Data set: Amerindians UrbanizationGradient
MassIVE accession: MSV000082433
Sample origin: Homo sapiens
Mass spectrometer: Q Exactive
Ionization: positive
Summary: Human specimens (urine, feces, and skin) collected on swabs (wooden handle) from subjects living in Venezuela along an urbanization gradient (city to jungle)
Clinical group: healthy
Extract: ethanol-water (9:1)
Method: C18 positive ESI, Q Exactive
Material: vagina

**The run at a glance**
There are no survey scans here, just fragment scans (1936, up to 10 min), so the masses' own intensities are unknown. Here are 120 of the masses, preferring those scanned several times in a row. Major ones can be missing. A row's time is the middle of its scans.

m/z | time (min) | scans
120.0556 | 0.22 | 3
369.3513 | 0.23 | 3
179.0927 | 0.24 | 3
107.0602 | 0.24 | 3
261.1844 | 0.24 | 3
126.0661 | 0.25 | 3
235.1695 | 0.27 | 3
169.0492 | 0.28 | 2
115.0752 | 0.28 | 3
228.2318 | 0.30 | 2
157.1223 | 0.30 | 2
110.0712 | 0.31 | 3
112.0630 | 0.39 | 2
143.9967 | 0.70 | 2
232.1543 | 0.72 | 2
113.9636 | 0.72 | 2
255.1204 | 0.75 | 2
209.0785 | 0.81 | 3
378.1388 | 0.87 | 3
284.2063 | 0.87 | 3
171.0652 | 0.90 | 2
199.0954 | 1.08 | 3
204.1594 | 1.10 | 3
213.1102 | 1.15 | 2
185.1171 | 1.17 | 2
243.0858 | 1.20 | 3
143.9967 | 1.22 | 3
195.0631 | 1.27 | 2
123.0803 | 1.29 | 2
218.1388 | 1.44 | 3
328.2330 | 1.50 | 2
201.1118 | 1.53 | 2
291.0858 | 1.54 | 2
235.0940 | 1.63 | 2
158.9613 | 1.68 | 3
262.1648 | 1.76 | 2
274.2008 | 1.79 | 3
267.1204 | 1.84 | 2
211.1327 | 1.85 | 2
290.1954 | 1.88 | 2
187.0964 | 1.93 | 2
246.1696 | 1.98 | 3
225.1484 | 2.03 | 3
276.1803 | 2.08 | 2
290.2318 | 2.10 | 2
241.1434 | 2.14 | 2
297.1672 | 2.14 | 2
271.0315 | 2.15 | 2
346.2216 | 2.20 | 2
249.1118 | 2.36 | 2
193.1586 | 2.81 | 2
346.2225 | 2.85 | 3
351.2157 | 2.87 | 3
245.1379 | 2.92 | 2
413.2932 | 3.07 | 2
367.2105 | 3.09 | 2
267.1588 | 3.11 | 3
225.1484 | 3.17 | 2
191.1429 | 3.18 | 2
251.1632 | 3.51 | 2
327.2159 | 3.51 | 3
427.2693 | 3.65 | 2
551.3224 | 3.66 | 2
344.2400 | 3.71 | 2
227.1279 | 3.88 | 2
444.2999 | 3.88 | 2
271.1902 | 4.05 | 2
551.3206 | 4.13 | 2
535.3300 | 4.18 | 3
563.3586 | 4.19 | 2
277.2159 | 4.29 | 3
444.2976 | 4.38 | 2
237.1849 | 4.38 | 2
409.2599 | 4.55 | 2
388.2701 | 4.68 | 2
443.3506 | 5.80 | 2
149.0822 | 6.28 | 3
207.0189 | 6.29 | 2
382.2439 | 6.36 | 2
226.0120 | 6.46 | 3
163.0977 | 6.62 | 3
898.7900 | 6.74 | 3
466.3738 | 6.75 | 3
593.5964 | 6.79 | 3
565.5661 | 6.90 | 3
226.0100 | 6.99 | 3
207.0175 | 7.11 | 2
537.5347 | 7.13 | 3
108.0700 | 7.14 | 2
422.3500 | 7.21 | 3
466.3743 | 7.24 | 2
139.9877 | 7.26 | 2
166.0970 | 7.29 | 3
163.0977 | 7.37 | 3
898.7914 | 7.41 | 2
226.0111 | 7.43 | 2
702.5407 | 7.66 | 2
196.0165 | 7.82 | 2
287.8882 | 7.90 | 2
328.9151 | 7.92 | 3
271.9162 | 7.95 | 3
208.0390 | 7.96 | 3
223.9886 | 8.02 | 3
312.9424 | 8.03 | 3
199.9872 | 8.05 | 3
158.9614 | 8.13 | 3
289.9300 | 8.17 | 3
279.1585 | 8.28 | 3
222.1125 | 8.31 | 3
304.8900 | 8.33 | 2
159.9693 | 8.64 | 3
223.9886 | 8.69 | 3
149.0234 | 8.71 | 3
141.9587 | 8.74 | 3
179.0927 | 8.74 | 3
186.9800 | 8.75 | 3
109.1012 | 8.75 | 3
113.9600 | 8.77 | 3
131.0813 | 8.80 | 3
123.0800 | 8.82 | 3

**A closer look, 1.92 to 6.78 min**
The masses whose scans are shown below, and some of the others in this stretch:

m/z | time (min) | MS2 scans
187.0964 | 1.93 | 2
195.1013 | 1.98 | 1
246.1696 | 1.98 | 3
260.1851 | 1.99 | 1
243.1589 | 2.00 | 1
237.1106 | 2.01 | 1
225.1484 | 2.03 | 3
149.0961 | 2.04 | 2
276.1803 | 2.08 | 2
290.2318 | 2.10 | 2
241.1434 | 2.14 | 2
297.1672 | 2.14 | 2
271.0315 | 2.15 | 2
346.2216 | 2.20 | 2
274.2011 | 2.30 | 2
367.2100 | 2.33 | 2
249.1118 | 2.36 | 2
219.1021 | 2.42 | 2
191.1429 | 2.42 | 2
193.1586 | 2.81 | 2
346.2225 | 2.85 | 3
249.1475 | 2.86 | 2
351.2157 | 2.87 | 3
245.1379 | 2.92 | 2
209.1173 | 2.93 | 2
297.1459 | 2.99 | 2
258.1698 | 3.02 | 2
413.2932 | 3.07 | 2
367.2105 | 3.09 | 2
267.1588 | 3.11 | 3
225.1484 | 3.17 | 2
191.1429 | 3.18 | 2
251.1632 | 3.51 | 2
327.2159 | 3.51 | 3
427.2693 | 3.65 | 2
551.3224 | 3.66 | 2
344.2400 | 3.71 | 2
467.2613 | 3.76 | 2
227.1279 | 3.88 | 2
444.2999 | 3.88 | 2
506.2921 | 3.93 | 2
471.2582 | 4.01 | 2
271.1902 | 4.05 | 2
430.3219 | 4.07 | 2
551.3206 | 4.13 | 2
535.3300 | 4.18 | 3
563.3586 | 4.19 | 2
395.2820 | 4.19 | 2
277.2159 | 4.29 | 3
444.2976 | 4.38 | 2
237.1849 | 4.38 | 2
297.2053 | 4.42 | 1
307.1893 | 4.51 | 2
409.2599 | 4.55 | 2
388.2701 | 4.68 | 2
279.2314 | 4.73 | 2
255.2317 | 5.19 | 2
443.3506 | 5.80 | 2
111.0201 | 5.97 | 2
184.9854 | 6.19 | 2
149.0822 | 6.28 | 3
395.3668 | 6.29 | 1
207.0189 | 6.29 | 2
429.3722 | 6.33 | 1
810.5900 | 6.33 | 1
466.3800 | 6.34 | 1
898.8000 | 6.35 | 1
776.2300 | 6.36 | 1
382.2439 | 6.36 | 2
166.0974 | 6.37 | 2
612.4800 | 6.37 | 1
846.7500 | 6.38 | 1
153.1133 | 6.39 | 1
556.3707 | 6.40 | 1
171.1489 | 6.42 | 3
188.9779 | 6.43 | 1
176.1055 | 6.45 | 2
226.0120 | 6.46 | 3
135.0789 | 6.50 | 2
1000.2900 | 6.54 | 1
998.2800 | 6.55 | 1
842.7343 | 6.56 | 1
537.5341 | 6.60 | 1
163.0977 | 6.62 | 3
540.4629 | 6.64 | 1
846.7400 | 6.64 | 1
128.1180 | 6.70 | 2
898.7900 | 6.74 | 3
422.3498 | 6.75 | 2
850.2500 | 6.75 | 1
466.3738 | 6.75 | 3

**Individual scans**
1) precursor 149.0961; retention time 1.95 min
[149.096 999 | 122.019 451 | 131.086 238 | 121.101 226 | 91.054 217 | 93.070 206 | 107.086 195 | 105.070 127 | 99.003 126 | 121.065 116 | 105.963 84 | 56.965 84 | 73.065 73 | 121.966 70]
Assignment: The ion is C10H13O+. Estimated probability 1.00.
Peak assignments: 149.096 = C10H13O+ (precursor) | 131.086 = C10H11+ | 121.065 = C8H9O+ | 107.086 = C8H11+ | 105.070 = C8H9+ | 93.070 = C7H9+ | 91.054 = C7H7+ | 73.065 = C4H9O+

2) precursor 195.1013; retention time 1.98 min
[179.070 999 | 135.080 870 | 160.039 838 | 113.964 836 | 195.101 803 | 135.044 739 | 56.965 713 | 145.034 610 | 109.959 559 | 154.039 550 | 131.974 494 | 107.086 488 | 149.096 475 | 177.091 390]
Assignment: Ion C11H15O3+, likely [M+H]+ of C11H14O3; structure open. Estimated probability 0.97.
Peak assignments: 195.101 = C11H15O3+ (precursor) | 179.070 = C10H11O3+ | 177.091 = C11H13O2+ | 149.096 = C10H13O+ | 135.044 = C8H7O2+ | 107.086 = C8H11+

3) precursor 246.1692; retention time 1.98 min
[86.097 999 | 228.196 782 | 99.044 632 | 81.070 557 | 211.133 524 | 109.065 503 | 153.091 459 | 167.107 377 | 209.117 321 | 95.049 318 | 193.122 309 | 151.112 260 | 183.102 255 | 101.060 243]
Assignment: The ion is C12H24NO4+. Estimated probability 0.95.
Peak assignments: 211.133 = C12H19O3+ | 193.122 = C12H17O2+ | 183.102 = C10H15O3+ | 167.107 = C10H15O2+ | 153.091 = C9H13O2+ | 151.112 = C10H15O+ | 109.065 = C7H9O+ | 101.060 = C5H9O2+ | 99.044 = C5H7O2+ | 95.049 = C6H7O+ | 81.070 = C6H9+

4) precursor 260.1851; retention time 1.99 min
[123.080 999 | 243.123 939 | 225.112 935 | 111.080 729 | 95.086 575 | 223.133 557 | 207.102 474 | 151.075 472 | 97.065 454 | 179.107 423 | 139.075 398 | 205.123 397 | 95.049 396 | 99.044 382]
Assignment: Ion C13H26NO4+, likely [M+NH4]+ of C13H22O4; structure open. Estimated probability 0.77.
Peak assignments: 179.107 = C11H15O2+ | 139.075 = C8H11O2+ | 111.080 = C7H11O+ | 99.044 = C5H7O2+ | 97.065 = C6H9O+ | 95.086 = C7H11+ | 95.049 = C6H7O+

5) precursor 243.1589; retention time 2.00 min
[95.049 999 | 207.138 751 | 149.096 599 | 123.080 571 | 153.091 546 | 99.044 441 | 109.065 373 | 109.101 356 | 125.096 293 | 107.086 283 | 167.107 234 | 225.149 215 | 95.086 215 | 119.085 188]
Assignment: Elutes with scan 4, and the two masses fit one molecule, C13H22O4, as [M+NH4]+ there and [M+H]+ here. So this ion is probably C13H23O4+.
Peak assignments: 225.149 = C13H21O3+ | 207.138 = C13H19O2+ | 167.107 = C10H15O2+ | 153.091 = C9H13O2+ | 149.096 = C10H13O+ | 119.085 = C9H11+ | 109.101 = C8H13+ | 109.065 = C7H9O+ | 107.086 = C8H11+ | 99.044 = C5H7O2+ | 95.086 = C7H11+ | 95.049 = C6H7O+

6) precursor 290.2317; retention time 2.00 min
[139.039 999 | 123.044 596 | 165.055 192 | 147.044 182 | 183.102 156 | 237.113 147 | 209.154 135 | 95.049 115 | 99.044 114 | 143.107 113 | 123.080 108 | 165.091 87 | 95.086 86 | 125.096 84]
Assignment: Best ion formula, uncertain: C15H32NO4+. A better scan would help confirm this.

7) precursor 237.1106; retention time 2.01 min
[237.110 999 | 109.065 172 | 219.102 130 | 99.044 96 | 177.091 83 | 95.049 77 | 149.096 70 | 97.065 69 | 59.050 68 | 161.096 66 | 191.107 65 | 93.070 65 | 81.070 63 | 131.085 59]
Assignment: Ion C11H18NaO4+, likely [M+Na]+ of C11H18O4; structure open. This ion alone may not settle the call. Estimated probability 0.74.
Peak assignments: 237.110 = C11H18NaO4+ (precursor) | 177.091 = C11H13O2+ | 161.096 = C11H13O+ | 149.096 = C10H13O+ | 131.085 = C10H11+ | 109.065 = C7H9O+ | 99.044 = C5H7O2+ | 97.065 = C6H9O+ | 95.049 = C6H7O+ | 93.070 = C7H9+ | 81.070 = C6H9+ | 59.050 = C3H7O+

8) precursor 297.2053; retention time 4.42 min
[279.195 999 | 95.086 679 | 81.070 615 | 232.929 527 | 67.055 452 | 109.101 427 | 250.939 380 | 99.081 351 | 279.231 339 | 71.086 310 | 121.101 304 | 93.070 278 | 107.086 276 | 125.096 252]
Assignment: Level 3: related to FA 18:3;O, with +O -CH2 (+1.9793 Da). Formula C17H28O4, [M+H]+. The scaffold is a hypothesis.
Peak assignments: 279.195 = C17H27O3+ | 109.101 = C8H13+ | 107.086 = C8H11+ | 99.081 = C6H11O+ | 95.086 = C7H11+ | 93.070 = C7H9+ | 81.070 = C6H9+ | 71.086 = C5H11+ | 67.055 = C5H7+

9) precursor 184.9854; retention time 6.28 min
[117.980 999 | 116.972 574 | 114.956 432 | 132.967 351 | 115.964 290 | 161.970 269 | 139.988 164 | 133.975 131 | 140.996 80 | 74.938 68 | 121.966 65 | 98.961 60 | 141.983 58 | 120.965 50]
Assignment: Likely inorganic or metal-containing ion. Estimated probability 0.80.

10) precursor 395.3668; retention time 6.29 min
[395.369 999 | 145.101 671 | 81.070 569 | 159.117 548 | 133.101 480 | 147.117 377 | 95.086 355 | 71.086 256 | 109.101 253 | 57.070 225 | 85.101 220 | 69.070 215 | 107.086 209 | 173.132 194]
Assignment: Ion C29H47+, likely [M+H-2H2O]+ of C29H50O2; structure open. Estimated probability 0.86. Class: Steroids and steroid derivatives.
Peak assignments: 395.369 = C29H47+ (precursor) | 173.132 = C13H17+ | 159.117 = C12H15+ | 147.117 = C11H15+ | 145.101 = C11H13+ | 109.101 = C8H13+ | 107.086 = C8H11+ | 95.086 = C7H11+ | 85.101 = C6H13+ | 81.070 = C6H9+ | 71.086 = C5H11+ | 69.070 = C5H9+ | 57.070 = C4H9+

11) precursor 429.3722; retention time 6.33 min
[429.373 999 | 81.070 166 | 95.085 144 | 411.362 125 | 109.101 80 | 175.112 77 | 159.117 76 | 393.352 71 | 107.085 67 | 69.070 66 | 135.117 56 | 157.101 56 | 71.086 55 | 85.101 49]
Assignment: [M+H]+ of C29H48O2; a weak lead is CCC(CCC(C)C1CCC2C3C(=O)C=C4CC(O)CCC4(C)C3CCC12C)C(C)C or something close to it. Estimated probability 0.51. Class: Steroids and steroid derivatives.
Candidates for C29H48O2 [M+H]+, with the chance of each: CCC(CCC(C)C1CCC2C3C(=O)C=C4CC(O)CCC4(C)C3CCC12C)C(C)C (40%) | Stigmastane-3,6-dione, CCC(CCC(C)C1CCC2C3CC(=O)C4CC(=O)CCC4(C)C3CCC12C)C(C)C (8%) | CCC(CCC(C)C1CCC2C3C(C=O)=C4CC(O)CCC4(C)C3CCC12C)C(C)C (4%) | CCC(CCC(C)C1CCC2C3C(=O)C(=O)C4CCCCC4(C)C3CCC12C)C(C)C (3%) | not listed (45%)
Peak assignments: 429.373 = C29H49O2+ (precursor) | 411.362 = C29H47O+ | 393.352 = C29H45+ | 175.112 = C12H15O+ | 159.117 = C12H15+ | 157.101 = C12H13+ | 135.117 = C10H15+ | 109.101 = C8H13+ | 107.085 = C8H11+ | 95.085 = C7H11+ | 85.101 = C6H13+ | 81.070 = C6H9+ | 71.086 = C5H11+ | 69.070 = C5H9+

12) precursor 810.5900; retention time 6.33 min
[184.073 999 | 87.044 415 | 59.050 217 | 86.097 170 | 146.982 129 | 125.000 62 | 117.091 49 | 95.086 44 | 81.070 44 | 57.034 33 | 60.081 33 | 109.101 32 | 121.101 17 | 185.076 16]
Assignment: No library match. No formula scored well. Small ions: 87.044 C4H7O2+, 86.097 C5H12N+, 59.050 C3H7O+.

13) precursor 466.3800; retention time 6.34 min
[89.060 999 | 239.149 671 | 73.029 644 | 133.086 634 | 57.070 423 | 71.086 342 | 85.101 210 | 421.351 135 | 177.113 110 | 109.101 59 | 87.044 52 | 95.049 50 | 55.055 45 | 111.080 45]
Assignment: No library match. No formula scored well. Small ions: 109.101 C8H13+, 89.060 C4H9O2+, 87.044 C4H7O2+, 85.101 C6H13+, 73.029 C3H5O2+, 71.086 C5H11+, 57.070 C4H9+. Commonly read as 89.060 (polyethylene glycol unit), though other structures fit.

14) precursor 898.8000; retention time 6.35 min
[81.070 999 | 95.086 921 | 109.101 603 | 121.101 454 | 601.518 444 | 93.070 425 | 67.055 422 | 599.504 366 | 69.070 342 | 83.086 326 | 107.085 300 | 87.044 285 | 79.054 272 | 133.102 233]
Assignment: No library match. No formula scored well. Small ions: 109.101 C8H13+, 107.085 C8H11+, 95.086 C7H11+, 93.070 C7H9+, 87.044 C4H7O2+, 83.086 C6H11+, 81.070 C6H9+, 79.054 C6H7+, 69.070 C5H9+, 67.055 C5H7+.

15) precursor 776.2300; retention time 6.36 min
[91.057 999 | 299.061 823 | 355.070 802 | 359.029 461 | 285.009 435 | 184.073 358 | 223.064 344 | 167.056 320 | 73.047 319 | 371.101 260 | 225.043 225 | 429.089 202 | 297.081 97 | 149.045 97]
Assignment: Likely siloxane background ion. Estimated probability 0.95.

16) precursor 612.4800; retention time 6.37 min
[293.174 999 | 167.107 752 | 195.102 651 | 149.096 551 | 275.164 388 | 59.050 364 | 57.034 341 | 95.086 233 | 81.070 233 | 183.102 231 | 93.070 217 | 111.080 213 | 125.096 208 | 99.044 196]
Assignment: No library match. Tentative formulas, best first: C35H66NO7+ 0.25. Small ions: 95.086 C7H11+, 93.070 C7H9+, 81.070 C6H9+, 59.050 C3H7O+, 57.034 C3H5O+.

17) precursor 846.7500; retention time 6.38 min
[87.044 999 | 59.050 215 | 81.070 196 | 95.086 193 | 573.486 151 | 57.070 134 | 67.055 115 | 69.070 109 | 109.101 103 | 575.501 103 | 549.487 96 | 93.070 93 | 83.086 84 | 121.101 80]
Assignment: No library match. No formula scored well. Small ions: 109.101 C8H13+, 95.086 C7H11+, 93.070 C7H9+, 87.044 C4H7O2+, 83.086 C6H11+, 81.070 C6H9+, 69.070 C5H9+, 67.055 C5H7+, 59.050 C3H7O+, 57.070 C4H9+.

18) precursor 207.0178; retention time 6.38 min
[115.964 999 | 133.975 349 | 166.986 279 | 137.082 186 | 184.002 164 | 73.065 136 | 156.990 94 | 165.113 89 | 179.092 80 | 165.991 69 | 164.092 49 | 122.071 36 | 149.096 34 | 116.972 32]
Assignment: Likely inorganic or metal-containing ion. A better scan would help confirm this. Estimated probability 0.77.

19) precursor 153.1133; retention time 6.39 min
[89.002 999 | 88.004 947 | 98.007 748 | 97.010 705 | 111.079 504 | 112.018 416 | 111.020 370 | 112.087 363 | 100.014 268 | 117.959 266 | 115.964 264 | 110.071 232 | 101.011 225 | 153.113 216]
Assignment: Best ion formula, uncertain: C7H13N4+. Much of the strong signal is not assigned to this ion.

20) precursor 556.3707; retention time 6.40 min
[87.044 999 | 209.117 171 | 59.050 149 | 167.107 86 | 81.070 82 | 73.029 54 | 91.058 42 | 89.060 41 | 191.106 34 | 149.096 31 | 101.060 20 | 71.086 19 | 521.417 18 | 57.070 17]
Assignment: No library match. Tentative formulas, best first: C26H54NO11+ 0.17. Small ions: 87.044 C4H7O2+, 81.070 C6H9+, 73.029 C3H5O2+, 59.050 C3H7O+.

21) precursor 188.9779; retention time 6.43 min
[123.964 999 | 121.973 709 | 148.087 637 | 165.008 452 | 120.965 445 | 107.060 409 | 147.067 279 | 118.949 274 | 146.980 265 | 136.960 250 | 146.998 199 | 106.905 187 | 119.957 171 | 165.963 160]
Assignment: Likely inorganic or metal-containing ion. Estimated probability 0.80.

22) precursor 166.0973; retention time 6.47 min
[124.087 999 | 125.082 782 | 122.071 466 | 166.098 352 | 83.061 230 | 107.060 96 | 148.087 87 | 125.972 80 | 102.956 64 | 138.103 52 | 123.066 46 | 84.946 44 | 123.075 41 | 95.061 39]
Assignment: Ion C8H12N3O+, likely [M+H]+ of C8H11N3O; structure open. Estimated probability 0.87.
Candidates for C8H11N3O [M+H]+, with the chance of each: N-[(2-methylpyrimidin-4-yl)methyl]acetamide, CC(=O)NCc1ccnc(C)n1 (5%) | CC(=O)Cc1cnc(C)nc1N (in silico) (5%) | Cc1ncc(CCC=O)c(N)n1 (in silico) (3%) | not listed (87%)
Peak assignments: 166.098 = C8H12N3O+ (precursor) | 148.087 = C8H10N3+ | 138.103 = C7H12N3+ | 124.087 = C6H10N3+ | 122.071 = C6H8N3+ | 107.060 = C6H7N2+ | 83.061 = C4H7N2+

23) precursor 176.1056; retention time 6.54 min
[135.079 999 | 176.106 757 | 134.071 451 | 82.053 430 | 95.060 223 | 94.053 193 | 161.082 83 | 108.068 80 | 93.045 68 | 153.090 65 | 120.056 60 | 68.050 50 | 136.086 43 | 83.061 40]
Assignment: Best ion formula, uncertain: C11H14NO+. The call may need more than this one scan.

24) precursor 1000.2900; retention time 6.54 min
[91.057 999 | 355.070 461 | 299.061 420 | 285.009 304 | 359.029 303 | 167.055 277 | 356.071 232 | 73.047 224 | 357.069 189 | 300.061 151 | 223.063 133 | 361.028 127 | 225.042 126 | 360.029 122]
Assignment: Likely siloxane background ion. Estimated probability 0.95.

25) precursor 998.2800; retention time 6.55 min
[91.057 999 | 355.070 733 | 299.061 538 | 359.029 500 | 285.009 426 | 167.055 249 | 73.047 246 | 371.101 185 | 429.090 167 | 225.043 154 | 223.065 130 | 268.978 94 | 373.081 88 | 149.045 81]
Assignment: Likely siloxane background ion. Estimated probability 0.95.

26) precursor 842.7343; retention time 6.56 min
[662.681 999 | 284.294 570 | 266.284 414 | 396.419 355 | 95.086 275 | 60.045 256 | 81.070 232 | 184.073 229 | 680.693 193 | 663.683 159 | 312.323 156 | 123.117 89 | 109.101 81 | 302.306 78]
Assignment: A weak lead: HexCer 44:1;O2, C50H97NO8, [M+H]+. What was isolated is the M+2 isotope of that ion. Estimated probability 0.52.

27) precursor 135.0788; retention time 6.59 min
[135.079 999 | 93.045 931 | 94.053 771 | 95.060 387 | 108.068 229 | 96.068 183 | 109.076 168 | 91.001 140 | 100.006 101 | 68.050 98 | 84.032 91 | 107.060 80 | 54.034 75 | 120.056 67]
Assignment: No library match. No formula scored well. Neutral losses: HCN to 108.068. Small ions: 107.060 C6H7N2+, 95.060 C5H7N2+, 93.045 C5H5N2+, 68.050 C4H6N+.

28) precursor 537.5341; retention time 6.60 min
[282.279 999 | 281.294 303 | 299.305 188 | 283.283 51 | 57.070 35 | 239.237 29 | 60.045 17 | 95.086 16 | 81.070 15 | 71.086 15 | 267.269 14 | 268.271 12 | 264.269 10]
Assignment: [M+H]+ of C34H68N2O2; probably N-[2-(hexadecanoylamino)ethyl]hexadecanamide, CCCCCCCCCCCCCCCC(=O)NCCNC(=O)CCCCCCCCCCCCCCC or a near isomer. Estimated probability 0.72. Class: Fatty Acyls.
Peak assignments: 299.305 = C18H39N2O+ | 282.279 = C18H36NO+ | 281.294 = C18H37N2+

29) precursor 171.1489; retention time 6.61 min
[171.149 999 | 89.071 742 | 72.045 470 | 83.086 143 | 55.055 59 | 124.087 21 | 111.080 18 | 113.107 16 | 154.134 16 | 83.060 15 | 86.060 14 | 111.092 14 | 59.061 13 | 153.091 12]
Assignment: Ion C9H19N2O+, likely [M+H]+ of C9H18N2O; structure open. Estimated probability 0.90.
Candidates for C9H18N2O [M+H]+, with the chance of each: 3-Cyclohexyl-1,1-dimethylurea, CN(C)C(=O)NC1CCCCC1 (28%) | not listed (72%)
Peak assignments: 171.149 = C9H19N2O+ (precursor) | 89.071 = C3H9N2O+ | 83.086 = C6H11+ | 72.045 = C3H6NO+ | 55.055 = C4H7+

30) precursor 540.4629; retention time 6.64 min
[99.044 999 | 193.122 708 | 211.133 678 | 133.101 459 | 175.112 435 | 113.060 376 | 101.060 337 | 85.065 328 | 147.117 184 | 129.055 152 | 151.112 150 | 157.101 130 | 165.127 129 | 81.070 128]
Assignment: Best ion formula, uncertain: C32H62NO5+. Estimated probability 0.58.
Peak assignments: 211.133 = C12H19O3+ | 193.122 = C12H17O2+ | 175.112 = C12H15O+ | 165.127 = C11H17O+ | 157.101 = C12H13+ | 151.112 = C10H15O+ | 147.117 = C11H15+ | 129.055 = C6H9O3+ | 113.060 = C6H9O2+ | 101.060 = C5H9O2+ | 99.044 = C5H7O2+ | 85.065 = C5H9O+ | 81.070 = C6H9+

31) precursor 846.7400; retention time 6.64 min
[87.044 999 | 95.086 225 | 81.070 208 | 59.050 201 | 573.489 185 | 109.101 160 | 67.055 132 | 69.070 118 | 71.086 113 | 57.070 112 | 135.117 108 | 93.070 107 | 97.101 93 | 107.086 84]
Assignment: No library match. No formula scored well. Small ions: 135.117 C10H15+, 109.101 C8H13+, 107.086 C8H11+, 97.101 C7H13+, 95.086 C7H11+, 93.070 C7H9+, 87.044 C4H7O2+, 81.070 C6H9+, 71.086 C5H11+, 69.070 C5H9+, 67.055 C5H7+, 59.050 C3H7O+, 57.070 C4H9+.

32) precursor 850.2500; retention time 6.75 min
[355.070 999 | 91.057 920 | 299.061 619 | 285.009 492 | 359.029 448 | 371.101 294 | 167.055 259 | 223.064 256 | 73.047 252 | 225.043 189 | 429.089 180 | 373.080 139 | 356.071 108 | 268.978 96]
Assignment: Likely siloxane background ion. Estimated probability 0.95.

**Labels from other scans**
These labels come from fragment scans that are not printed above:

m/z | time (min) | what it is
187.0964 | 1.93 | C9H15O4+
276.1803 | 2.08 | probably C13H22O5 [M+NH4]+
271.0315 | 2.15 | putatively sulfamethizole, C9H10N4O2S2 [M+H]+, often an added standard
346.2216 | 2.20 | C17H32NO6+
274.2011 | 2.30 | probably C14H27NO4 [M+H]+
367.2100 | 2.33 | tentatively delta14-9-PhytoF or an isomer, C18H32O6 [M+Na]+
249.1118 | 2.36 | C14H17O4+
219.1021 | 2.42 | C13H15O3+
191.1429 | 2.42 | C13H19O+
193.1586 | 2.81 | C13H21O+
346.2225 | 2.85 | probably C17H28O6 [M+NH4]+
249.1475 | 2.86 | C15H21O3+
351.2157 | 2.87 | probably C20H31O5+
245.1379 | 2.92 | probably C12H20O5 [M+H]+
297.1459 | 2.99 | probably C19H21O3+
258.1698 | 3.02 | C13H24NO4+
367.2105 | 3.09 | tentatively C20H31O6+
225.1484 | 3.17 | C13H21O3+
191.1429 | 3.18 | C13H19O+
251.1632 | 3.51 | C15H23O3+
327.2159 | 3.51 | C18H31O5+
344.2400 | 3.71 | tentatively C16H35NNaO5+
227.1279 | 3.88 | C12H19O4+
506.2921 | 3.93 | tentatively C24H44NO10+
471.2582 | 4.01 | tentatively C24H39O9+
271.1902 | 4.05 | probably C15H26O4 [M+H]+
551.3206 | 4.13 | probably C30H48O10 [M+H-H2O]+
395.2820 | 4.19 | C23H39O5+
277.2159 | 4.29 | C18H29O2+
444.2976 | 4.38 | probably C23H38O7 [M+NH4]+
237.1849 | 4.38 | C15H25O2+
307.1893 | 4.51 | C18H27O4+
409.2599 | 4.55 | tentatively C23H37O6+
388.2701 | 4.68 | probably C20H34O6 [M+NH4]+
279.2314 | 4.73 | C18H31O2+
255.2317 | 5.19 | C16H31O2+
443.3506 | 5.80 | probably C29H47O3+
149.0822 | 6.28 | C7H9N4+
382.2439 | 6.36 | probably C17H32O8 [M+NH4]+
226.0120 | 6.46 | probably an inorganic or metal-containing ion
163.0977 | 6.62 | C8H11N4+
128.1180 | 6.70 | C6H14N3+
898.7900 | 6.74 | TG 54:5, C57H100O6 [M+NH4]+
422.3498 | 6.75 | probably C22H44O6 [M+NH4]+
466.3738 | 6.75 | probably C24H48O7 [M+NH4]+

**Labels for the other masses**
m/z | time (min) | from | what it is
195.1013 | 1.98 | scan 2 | probably C11H14O3 [M+H]+
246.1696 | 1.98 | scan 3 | C12H24NO4+
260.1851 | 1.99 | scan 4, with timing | probably [M+NH4]+ of the molecule that gives 243.1589 (C13H22O4)
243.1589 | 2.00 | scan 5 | probably C13H22O4 [M+H]+
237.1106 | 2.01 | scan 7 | probably C11H18O4 [M+Na]+
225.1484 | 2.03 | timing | probably [M+H-H2O]+ of the molecule that gives 243.1589 (C13H22O4)
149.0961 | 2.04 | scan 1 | C10H13O+
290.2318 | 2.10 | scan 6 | tentatively C15H32NO4+
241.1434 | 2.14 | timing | probably [M+H-H2O]+ of the molecule that gives 276.1803 (C13H22O5)
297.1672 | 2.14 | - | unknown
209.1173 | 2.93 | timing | probably [M+H-2H2O]+ of the molecule that gives 245.1379 (C12H20O5)
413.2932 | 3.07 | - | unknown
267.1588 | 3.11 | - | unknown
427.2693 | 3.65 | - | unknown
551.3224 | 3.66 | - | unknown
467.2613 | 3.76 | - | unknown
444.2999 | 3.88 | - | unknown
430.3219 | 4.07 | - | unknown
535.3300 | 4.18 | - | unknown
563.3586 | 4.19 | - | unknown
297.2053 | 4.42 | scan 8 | probably C17H28O4 [M+H]+
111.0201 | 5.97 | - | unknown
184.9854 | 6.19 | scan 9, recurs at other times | probably an inorganic or metal-containing ion (perhaps background, or a peak's tail)
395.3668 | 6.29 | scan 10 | probably C29H50O2 [M+H-2H2O]+
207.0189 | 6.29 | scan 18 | probably an inorganic or metal-containing ion
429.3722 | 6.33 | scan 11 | tentatively CCC(CCC(C)C1CCC2C3C(=O)C=C4CC(O)CCC4(C)C3CCC12C)C(C)C or an isomer, C29H48O2 [M+H]+
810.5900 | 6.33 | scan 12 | unknown
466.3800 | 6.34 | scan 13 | unknown
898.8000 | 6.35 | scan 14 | unknown
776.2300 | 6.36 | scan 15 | probably a siloxane background ion
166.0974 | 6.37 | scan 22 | probably C8H11N3O [M+H]+
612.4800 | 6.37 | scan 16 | unknown
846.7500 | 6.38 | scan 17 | unknown
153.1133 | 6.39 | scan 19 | tentatively C7H13N4+ (the spectrum may be mixed)
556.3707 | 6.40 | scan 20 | unknown
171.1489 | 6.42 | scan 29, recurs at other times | probably C9H18N2O [M+H]+ (perhaps background, or a peak's tail)
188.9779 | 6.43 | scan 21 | probably an inorganic or metal-containing ion
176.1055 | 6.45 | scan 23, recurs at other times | tentatively C11H14NO+ (perhaps background, or a peak's tail)
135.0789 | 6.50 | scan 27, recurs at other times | unknown (perhaps background, or a peak's tail)
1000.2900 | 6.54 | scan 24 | probably a siloxane background ion
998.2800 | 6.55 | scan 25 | probably a siloxane background ion
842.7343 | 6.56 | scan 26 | perhaps an isotope peak of C50H98NO8+
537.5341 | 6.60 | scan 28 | likely N-[2-(hexadecanoylamino)ethyl]hexadecanamide or an isomer, C34H68N2O2 [M+H]+, usually a lab contaminant
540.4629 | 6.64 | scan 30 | tentatively C32H62NO5+
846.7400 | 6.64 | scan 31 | unknown
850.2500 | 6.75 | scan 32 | probably a siloxane background ion

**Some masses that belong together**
- At 2.00 min, 3 masses probably come from one molecule, C13H22O4: 243.1589 [M+H]+, 260.1851 [M+NH4]+ and 225.1484 [M+H-H2O]+.
- At 2.08 min, 2 masses probably come from one molecule, C13H22O5: 276.1803 [M+NH4]+ and 241.1434 [M+H-H2O]+.
- At 2.92 min, 2 masses probably come from one molecule, C12H20O5: 245.1379 [M+H]+ and 209.1173 [M+H-2H2O]+.